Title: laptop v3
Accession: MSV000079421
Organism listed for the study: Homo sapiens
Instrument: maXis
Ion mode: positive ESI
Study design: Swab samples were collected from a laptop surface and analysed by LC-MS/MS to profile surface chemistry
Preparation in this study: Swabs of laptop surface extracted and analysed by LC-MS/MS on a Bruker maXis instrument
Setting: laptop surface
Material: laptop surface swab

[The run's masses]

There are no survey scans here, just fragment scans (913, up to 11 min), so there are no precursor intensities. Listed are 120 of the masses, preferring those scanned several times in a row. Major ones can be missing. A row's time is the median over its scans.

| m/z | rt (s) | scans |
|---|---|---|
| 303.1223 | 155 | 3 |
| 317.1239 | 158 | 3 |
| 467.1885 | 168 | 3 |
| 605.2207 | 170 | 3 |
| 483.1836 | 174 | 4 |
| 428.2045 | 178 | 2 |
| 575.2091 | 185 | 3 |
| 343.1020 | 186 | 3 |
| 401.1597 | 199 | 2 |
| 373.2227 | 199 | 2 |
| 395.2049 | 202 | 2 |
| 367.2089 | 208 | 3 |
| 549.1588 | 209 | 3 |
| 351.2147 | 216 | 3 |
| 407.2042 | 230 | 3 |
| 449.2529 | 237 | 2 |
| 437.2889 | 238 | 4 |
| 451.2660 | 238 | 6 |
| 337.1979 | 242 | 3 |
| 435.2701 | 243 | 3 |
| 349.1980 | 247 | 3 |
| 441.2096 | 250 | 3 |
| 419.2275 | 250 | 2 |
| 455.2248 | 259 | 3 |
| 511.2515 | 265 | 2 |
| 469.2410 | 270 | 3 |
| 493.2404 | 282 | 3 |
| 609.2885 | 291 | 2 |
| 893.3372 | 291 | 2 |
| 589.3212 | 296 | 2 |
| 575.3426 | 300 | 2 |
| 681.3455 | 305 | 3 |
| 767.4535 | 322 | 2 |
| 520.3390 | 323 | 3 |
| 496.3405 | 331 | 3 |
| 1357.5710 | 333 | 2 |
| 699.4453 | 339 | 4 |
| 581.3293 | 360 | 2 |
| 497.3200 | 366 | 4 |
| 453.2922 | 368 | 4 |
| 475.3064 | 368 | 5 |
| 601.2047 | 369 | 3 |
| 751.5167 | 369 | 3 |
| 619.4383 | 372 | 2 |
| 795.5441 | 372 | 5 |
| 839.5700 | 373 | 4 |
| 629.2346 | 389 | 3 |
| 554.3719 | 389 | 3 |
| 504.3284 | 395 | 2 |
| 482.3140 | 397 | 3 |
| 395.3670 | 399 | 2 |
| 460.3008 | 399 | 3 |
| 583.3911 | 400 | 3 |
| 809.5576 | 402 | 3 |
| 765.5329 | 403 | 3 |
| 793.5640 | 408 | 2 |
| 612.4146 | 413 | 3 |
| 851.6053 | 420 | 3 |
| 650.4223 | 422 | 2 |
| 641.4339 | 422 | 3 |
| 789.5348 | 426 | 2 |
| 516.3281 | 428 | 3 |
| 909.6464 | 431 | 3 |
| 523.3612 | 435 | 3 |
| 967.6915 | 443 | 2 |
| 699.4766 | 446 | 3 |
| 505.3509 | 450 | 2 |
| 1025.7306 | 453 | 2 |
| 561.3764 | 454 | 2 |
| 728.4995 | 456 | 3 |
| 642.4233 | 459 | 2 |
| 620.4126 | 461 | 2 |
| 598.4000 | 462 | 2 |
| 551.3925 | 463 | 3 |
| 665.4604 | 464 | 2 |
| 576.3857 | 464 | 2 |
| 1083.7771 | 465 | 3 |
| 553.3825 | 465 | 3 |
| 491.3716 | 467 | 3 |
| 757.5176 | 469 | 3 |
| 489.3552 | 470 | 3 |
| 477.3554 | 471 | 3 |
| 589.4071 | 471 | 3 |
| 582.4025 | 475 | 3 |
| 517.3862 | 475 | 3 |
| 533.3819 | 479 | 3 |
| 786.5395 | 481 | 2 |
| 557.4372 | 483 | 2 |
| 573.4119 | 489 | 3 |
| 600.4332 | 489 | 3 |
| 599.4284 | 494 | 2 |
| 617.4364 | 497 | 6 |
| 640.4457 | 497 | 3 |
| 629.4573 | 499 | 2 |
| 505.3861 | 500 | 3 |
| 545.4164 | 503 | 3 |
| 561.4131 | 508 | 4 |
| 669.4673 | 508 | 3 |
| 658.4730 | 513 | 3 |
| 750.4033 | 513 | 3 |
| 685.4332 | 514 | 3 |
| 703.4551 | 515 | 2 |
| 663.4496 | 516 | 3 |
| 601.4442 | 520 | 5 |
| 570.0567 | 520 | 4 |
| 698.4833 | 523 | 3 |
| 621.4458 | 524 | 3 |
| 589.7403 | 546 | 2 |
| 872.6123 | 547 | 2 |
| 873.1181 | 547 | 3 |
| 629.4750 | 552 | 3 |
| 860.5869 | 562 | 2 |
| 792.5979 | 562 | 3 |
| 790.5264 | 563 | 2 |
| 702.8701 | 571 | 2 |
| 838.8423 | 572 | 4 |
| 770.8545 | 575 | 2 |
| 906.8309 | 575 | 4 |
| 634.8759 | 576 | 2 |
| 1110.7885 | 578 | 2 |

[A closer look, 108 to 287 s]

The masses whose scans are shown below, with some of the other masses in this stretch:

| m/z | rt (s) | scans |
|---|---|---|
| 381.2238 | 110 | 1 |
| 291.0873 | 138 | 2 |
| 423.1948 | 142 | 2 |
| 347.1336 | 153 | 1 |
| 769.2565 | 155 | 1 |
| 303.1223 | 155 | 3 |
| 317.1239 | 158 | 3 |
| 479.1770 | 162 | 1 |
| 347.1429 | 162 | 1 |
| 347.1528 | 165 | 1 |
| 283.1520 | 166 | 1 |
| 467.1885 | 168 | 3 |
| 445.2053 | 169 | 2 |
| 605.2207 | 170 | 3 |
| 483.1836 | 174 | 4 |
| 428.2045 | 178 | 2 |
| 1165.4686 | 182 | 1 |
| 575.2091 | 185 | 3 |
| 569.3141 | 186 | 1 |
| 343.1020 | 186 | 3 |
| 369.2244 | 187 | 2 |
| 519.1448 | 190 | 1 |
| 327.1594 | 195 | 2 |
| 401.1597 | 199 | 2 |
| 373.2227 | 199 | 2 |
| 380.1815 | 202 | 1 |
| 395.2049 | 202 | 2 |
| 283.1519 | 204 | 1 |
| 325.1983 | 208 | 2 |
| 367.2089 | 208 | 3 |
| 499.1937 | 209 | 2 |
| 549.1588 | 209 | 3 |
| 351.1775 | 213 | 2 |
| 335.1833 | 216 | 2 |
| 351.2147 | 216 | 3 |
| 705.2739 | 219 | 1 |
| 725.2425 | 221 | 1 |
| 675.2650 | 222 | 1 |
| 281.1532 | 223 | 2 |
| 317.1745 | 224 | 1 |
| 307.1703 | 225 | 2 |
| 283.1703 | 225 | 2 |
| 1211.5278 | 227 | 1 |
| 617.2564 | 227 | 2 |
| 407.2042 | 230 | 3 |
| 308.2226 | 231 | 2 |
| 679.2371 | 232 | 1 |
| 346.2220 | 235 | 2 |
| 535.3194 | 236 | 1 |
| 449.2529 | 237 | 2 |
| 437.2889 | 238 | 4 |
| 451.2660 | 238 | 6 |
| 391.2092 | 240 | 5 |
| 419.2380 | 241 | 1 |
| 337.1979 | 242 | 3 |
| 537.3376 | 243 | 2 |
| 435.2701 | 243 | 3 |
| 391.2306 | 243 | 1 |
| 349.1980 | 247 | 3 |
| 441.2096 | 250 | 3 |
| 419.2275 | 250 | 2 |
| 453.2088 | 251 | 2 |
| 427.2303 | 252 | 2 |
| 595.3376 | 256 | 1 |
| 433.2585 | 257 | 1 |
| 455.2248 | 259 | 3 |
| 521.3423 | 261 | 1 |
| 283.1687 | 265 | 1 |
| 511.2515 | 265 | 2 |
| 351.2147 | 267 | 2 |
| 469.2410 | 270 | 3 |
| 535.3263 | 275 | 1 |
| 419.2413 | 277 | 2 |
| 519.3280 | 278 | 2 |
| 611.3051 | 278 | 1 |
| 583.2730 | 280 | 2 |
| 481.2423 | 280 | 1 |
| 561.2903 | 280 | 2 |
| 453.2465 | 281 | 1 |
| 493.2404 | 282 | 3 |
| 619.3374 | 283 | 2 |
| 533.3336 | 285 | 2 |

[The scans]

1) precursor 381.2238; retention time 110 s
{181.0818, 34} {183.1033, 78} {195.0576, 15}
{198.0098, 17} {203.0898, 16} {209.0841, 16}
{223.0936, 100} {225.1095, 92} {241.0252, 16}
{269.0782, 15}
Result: Unknown.

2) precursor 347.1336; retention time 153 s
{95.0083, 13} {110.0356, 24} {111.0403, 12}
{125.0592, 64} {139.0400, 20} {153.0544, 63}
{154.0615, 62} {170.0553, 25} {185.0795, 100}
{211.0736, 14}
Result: Ion C15H23O9+, likely [M+H]+ of C15H22O9; structure open.
Assigned peaks:
m/z 110.0356 C6H6O2+•
m/z 125.0592 C7H9O2+
m/z 153.0544 C8H9O3+
m/z 154.0615 C8H10O3+•

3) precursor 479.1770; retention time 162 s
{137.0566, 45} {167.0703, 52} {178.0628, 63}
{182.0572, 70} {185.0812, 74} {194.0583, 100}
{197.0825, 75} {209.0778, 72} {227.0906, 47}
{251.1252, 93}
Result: [M+H]+ of C20H30O13; a weak lead is COc1cc(OC2OC(COC3OCC(O)C(O)C3O)C(O)C(O)C2O)cc(OC)c1OC or something close to it.

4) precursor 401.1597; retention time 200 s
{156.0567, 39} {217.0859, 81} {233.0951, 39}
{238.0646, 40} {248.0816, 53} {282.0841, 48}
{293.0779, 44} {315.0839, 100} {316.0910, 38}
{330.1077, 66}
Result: Composition C22H25O7+; not identified further.

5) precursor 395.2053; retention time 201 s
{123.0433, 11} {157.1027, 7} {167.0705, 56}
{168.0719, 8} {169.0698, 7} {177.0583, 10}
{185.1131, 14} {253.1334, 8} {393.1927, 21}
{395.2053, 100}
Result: Best ion formula, uncertain: C19H32NaO7+. This ion alone may not settle the call.
Assigned peaks:
m/z 123.0433 C7H7O2+
m/z 167.0705 C9H11O3+
m/z 169.0698 C5H13O6+
m/z 395.2053 precursor

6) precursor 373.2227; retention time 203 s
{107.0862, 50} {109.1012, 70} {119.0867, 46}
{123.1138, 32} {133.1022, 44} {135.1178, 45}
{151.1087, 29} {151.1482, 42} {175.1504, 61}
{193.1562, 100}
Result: Ion C19H33O7+, likely [M+H]+ of C19H32O7; structure open.

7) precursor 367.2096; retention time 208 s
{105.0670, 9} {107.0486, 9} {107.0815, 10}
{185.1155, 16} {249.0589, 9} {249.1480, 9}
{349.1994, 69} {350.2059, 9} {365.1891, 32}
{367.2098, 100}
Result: Best ion formula, uncertain: C18H32NaO6+. A better scan would help confirm this.
Assigned peaks:
m/z 107.0486 C7H7O+
m/z 185.1155 C8H18NaO3+
m/z 249.1480 C15H21O3+
m/z 349.1994 C18H30NaO5+ (H2O lost)
m/z 367.2098 precursor

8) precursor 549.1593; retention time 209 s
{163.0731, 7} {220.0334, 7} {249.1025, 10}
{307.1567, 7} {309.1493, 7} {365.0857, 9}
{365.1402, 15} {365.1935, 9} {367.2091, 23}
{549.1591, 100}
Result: Best ion formula, uncertain: C24H30NaO13+. A better scan would help confirm this.

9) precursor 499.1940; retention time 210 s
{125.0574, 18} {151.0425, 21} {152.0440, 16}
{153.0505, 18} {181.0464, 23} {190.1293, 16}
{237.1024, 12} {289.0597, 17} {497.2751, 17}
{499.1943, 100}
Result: Best ion formula, uncertain: C25H32NaO9+. This ion alone may not settle the call.

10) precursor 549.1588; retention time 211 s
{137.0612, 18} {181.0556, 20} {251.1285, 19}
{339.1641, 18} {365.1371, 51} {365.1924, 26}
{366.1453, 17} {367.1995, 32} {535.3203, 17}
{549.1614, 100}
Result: Best ion formula, uncertain: C24H30NaO13+. A better scan would help confirm this.

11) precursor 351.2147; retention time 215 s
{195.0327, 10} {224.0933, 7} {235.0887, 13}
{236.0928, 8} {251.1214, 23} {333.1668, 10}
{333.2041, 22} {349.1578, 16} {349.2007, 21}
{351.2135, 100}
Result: Best ion formula, uncertain: C18H32NaO5+. This spectrum alone may not be enough to confirm it.

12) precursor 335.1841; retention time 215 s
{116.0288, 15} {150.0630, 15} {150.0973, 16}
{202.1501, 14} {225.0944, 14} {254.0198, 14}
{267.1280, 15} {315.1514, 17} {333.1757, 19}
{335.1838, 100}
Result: Best ion formula, uncertain: C19H27O5+. This spectrum alone may not be enough to confirm it. Much of the strong signal is not assigned to this ion.

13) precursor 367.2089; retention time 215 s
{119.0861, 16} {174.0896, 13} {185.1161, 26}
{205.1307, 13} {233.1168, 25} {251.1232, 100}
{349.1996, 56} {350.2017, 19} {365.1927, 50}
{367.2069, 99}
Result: Best ion formula, uncertain: C18H32NaO6+.

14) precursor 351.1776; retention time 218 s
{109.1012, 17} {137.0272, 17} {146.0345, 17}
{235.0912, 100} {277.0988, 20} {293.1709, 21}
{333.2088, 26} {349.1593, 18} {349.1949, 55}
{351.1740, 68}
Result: Best ion formula, uncertain: C17H28NaO6+. A better scan would help confirm this.

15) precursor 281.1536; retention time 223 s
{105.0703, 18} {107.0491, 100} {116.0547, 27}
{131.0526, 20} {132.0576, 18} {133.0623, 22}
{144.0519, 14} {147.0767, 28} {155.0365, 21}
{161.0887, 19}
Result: Composition C19H21O2+; not identified further. Much of the strong signal is not assigned to this ion.

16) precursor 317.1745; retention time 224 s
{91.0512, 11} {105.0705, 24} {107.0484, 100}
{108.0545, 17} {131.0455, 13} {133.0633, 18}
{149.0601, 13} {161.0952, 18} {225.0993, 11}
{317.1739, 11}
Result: Ion C19H25O4+, likely [M+H]+ of C19H24O4; structure open.
Assigned peaks:
m/z 105.0705 C8H9+
m/z 107.0484 C7H7O+
m/z 149.0601 C9H9O2+
m/z 161.0952 C11H13O+
m/z 317.1739 precursor

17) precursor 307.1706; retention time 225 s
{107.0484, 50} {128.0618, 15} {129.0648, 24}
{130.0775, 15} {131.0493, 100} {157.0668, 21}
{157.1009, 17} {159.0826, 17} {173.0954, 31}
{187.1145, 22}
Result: Best ion formula, uncertain: C21H23O2+. May be an in-source fragment.

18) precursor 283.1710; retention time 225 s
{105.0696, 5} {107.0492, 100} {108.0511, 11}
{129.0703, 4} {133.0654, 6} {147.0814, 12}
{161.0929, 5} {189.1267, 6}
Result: Ion C19H23O2+, likely [M+H]+ of C19H22O2; structure open. A better scan would help confirm this.
Assigned peaks:
m/z 105.0696 C8H9+
m/z 107.0492 C7H7O+
m/z 129.0703 C10H9+
m/z 133.0654 C9H9O+
m/z 189.1267 C13H17O+ (C6H6O lost)

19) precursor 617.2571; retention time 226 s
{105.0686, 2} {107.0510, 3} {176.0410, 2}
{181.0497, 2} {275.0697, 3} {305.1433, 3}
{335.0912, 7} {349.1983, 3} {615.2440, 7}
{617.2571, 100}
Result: Best ion formula, uncertain: C30H42NaO12+. A better scan would help confirm this.

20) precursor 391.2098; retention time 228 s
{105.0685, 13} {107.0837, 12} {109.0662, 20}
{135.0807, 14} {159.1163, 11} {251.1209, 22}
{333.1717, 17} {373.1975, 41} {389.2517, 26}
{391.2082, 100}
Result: Best ion formula, uncertain: C20H32NaO6+.

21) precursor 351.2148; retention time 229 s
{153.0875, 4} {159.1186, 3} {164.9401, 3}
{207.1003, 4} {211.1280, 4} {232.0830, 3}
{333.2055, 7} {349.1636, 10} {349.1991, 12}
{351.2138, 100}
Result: Losses from the precursor: H2O to 333.2055.

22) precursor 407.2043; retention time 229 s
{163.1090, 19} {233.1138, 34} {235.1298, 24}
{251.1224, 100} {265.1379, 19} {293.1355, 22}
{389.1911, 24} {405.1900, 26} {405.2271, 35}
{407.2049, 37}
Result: Best ion formula, uncertain: C20H32NaO7+. This spectrum alone may not be enough to confirm it.

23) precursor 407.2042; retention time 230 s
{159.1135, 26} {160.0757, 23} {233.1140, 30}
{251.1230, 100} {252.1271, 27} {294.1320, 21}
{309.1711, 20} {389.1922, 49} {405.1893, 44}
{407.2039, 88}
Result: Best ion formula, uncertain: C20H32NaO7+. This spectrum alone may not be enough to confirm it.

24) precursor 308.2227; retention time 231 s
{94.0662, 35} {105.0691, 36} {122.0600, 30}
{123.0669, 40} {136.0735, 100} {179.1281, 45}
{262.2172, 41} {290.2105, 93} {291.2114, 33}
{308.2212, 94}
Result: Ion C18H30NO3+, likely [M+H]+ of C18H29NO3; structure open. Much of the strong signal is not assigned to this ion.

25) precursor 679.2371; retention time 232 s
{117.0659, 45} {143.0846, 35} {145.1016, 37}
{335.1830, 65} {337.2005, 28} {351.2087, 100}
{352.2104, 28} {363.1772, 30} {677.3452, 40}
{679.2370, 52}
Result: Best ion formula, uncertain: C34H40NaO13+. This ion alone may not settle the call.
Assigned peaks:
m/z 143.0846 C11H11+
m/z 145.1016 C11H13+
m/z 363.1772 C18H28NaO6+
m/z 679.2370 precursor

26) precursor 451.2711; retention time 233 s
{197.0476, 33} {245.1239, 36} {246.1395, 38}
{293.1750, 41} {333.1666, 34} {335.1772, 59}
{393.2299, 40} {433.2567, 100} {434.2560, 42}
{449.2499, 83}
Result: No annotation.

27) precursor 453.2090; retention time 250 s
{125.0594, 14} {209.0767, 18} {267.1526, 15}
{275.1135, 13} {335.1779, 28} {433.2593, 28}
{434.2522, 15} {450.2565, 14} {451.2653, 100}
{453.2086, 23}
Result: Unassigned.

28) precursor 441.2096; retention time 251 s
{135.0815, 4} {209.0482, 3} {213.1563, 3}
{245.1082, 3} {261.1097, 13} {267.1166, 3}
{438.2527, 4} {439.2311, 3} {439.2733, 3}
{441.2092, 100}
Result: Best ion formula, uncertain: C20H34NaO9+. This ion alone may not settle the call.

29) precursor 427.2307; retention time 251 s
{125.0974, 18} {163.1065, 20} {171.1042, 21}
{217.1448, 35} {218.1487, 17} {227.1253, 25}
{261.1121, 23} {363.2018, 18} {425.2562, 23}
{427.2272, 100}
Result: Best ion formula, uncertain: C20H36NaO8+. This ion alone may not settle the call. Much of the strong signal is not assigned to this ion.

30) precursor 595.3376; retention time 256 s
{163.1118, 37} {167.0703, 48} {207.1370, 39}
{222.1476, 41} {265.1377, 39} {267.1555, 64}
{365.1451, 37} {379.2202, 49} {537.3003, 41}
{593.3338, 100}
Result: No confident match or formula.

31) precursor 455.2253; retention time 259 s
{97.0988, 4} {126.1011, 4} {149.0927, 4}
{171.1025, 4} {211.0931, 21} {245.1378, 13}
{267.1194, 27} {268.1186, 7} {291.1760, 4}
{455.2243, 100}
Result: Best ion formula, uncertain: C21H36NaO9+.
Assigned peaks:
m/z 149.0927 C8H14NaO+
m/z 171.1025 C9H15O3+
m/z 211.0931 C9H16NaO4+
m/z 245.1378 C12H21O5+
m/z 267.1194 C12H20NaO5+
m/z 455.2243 precursor

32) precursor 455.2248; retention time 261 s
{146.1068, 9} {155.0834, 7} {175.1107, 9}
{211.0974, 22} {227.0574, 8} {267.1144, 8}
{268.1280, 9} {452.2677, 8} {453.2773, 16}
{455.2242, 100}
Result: Best ion formula, uncertain: C21H36NaO9+. A better scan would help confirm this.

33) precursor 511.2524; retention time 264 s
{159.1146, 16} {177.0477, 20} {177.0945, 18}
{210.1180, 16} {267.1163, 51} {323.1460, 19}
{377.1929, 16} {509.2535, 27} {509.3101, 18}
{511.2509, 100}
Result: Not annotated.

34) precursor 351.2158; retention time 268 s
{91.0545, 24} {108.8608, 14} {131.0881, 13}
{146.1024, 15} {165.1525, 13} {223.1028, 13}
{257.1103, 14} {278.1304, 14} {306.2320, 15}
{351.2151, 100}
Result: Best ion formula, uncertain: C20H31O5+. Much of the strong signal is not assigned to this ion.

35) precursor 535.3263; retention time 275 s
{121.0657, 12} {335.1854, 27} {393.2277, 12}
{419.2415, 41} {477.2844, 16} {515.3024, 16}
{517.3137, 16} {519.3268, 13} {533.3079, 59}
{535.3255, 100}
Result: Losses from the precursor: H2O to 517.3137. Fragments with one fitting formula: 121.0657 C8H9O+.

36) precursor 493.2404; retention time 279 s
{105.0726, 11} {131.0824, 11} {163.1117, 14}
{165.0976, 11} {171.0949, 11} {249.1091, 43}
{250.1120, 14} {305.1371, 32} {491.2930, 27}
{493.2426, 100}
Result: Unknown.

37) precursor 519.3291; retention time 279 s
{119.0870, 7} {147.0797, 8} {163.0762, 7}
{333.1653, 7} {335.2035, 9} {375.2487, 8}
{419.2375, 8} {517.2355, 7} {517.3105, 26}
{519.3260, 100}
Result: Best ion formula, uncertain: C28H48NaO7+.

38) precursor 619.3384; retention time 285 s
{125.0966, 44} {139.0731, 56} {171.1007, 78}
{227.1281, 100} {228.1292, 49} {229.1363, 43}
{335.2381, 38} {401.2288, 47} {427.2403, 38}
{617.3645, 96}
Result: Fragments with one fitting formula: 125.0966 C8H13O+.

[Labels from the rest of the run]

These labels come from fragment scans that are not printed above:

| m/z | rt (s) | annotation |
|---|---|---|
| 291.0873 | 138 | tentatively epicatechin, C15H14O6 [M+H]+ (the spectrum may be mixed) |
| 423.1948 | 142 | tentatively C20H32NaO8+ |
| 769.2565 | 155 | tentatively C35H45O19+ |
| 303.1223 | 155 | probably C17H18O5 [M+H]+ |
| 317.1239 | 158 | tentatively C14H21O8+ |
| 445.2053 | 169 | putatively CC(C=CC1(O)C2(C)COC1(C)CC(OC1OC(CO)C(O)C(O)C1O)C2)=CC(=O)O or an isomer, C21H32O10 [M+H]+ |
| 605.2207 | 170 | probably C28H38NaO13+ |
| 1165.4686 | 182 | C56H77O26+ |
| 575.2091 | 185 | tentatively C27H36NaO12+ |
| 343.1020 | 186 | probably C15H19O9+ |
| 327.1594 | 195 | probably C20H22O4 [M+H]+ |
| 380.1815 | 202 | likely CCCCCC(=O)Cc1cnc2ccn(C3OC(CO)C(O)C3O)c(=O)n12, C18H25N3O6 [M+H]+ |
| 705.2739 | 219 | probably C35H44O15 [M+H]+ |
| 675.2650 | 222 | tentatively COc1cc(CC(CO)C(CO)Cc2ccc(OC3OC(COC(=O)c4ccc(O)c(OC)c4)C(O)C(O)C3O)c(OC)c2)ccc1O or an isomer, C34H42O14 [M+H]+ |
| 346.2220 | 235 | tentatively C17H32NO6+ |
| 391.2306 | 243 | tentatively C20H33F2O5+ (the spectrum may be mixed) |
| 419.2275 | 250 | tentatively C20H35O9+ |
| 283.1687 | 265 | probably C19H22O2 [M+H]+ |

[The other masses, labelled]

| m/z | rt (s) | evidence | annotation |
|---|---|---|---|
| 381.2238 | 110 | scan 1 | unlabelled |
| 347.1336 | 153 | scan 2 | probably C15H22O9 [M+H]+ |
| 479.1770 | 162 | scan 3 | tentatively COc1cc(OC2OC(COC3OCC(O)C(O)C3O)C(O)C(O)C2O)cc(OC)c1OC or an isomer, C20H30O13 [M+H]+ |
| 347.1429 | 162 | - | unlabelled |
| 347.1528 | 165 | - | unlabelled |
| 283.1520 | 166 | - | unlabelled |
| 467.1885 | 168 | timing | probably [M+Na]+ of the molecule that gives 445.2053 (C21H32O10) |
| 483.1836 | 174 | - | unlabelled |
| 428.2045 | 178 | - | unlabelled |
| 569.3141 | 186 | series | probably an ethoxylated polymer, one of a series 44.026 Da apart in neutral mass |
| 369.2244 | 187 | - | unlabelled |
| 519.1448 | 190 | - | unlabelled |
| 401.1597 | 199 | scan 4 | probably C22H25O7+ |
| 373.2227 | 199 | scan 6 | probably C19H32O7 [M+H]+ |
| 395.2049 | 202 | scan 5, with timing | probably [M+Na]+ of the molecule that gives 373.2227 (C19H32O7) |
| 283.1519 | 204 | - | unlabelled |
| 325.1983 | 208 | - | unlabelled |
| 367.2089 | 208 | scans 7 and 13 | tentatively C18H32NaO6+ |
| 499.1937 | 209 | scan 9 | tentatively C25H32NaO9+ |
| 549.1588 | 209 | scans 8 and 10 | tentatively C24H30NaO13+ |
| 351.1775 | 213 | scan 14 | tentatively C17H28NaO6+ |
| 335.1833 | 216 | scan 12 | tentatively C19H27O5+ (the spectrum may be mixed) |
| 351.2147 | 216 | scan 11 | tentatively C18H32NaO5+ |
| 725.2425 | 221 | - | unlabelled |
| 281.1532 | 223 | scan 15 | probably C19H21O2+ (the spectrum may be mixed) |
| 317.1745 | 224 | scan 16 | probably C19H24O4 [M+H]+ |
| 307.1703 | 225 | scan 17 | tentatively C21H23O2+ |
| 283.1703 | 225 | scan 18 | probably C19H22O2 [M+H]+ |
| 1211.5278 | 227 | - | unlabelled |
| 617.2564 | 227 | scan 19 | tentatively C30H42NaO12+ |
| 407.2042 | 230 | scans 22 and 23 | tentatively C20H32NaO7+ |
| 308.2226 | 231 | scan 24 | probably C18H29NO3 [M+H]+ (the spectrum may be mixed) |
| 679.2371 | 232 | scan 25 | tentatively C34H40NaO13+ |
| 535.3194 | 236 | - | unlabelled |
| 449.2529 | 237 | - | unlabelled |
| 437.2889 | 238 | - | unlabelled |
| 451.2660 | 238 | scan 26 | unlabelled |
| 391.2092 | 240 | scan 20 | tentatively C20H32NaO6+ |
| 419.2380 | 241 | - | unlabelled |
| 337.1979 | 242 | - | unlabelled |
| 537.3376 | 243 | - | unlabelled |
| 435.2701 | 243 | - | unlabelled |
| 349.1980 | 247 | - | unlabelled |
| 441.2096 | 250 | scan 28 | tentatively C20H34NaO9+ |
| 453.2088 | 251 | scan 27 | unlabelled |
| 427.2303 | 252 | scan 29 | tentatively C20H36NaO8+ (the spectrum may be mixed) |
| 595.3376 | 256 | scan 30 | unlabelled |
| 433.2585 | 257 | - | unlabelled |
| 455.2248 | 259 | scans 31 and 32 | tentatively C21H36NaO9+ |
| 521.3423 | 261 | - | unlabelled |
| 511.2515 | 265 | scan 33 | unlabelled |
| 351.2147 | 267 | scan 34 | tentatively C20H31O5+ (the spectrum may be mixed) |
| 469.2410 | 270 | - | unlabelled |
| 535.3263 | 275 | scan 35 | unlabelled |
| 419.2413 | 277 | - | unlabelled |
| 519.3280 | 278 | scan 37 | tentatively C28H48NaO7+ |
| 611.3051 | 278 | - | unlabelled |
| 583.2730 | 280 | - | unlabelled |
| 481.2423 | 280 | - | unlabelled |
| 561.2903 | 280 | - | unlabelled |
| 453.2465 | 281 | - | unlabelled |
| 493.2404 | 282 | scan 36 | unlabelled |
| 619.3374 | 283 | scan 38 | unlabelled |
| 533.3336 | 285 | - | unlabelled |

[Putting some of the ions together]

- At 169 s, 2 masses probably come from one molecule, putatively CC(C=CC1(O)C2(C)COC1(C)CC(OC1OC(CO)C(O)C(O)C1O)C2)=CC(=O)O or an isomer (C21H32O10): 445.2053 [M+H]+ and 467.1885 [M+Na]+.
- At 199 s, 2 masses probably come from one molecule, C19H32O7: 373.2227 [M+H]+ and 395.2049 [M+Na]+.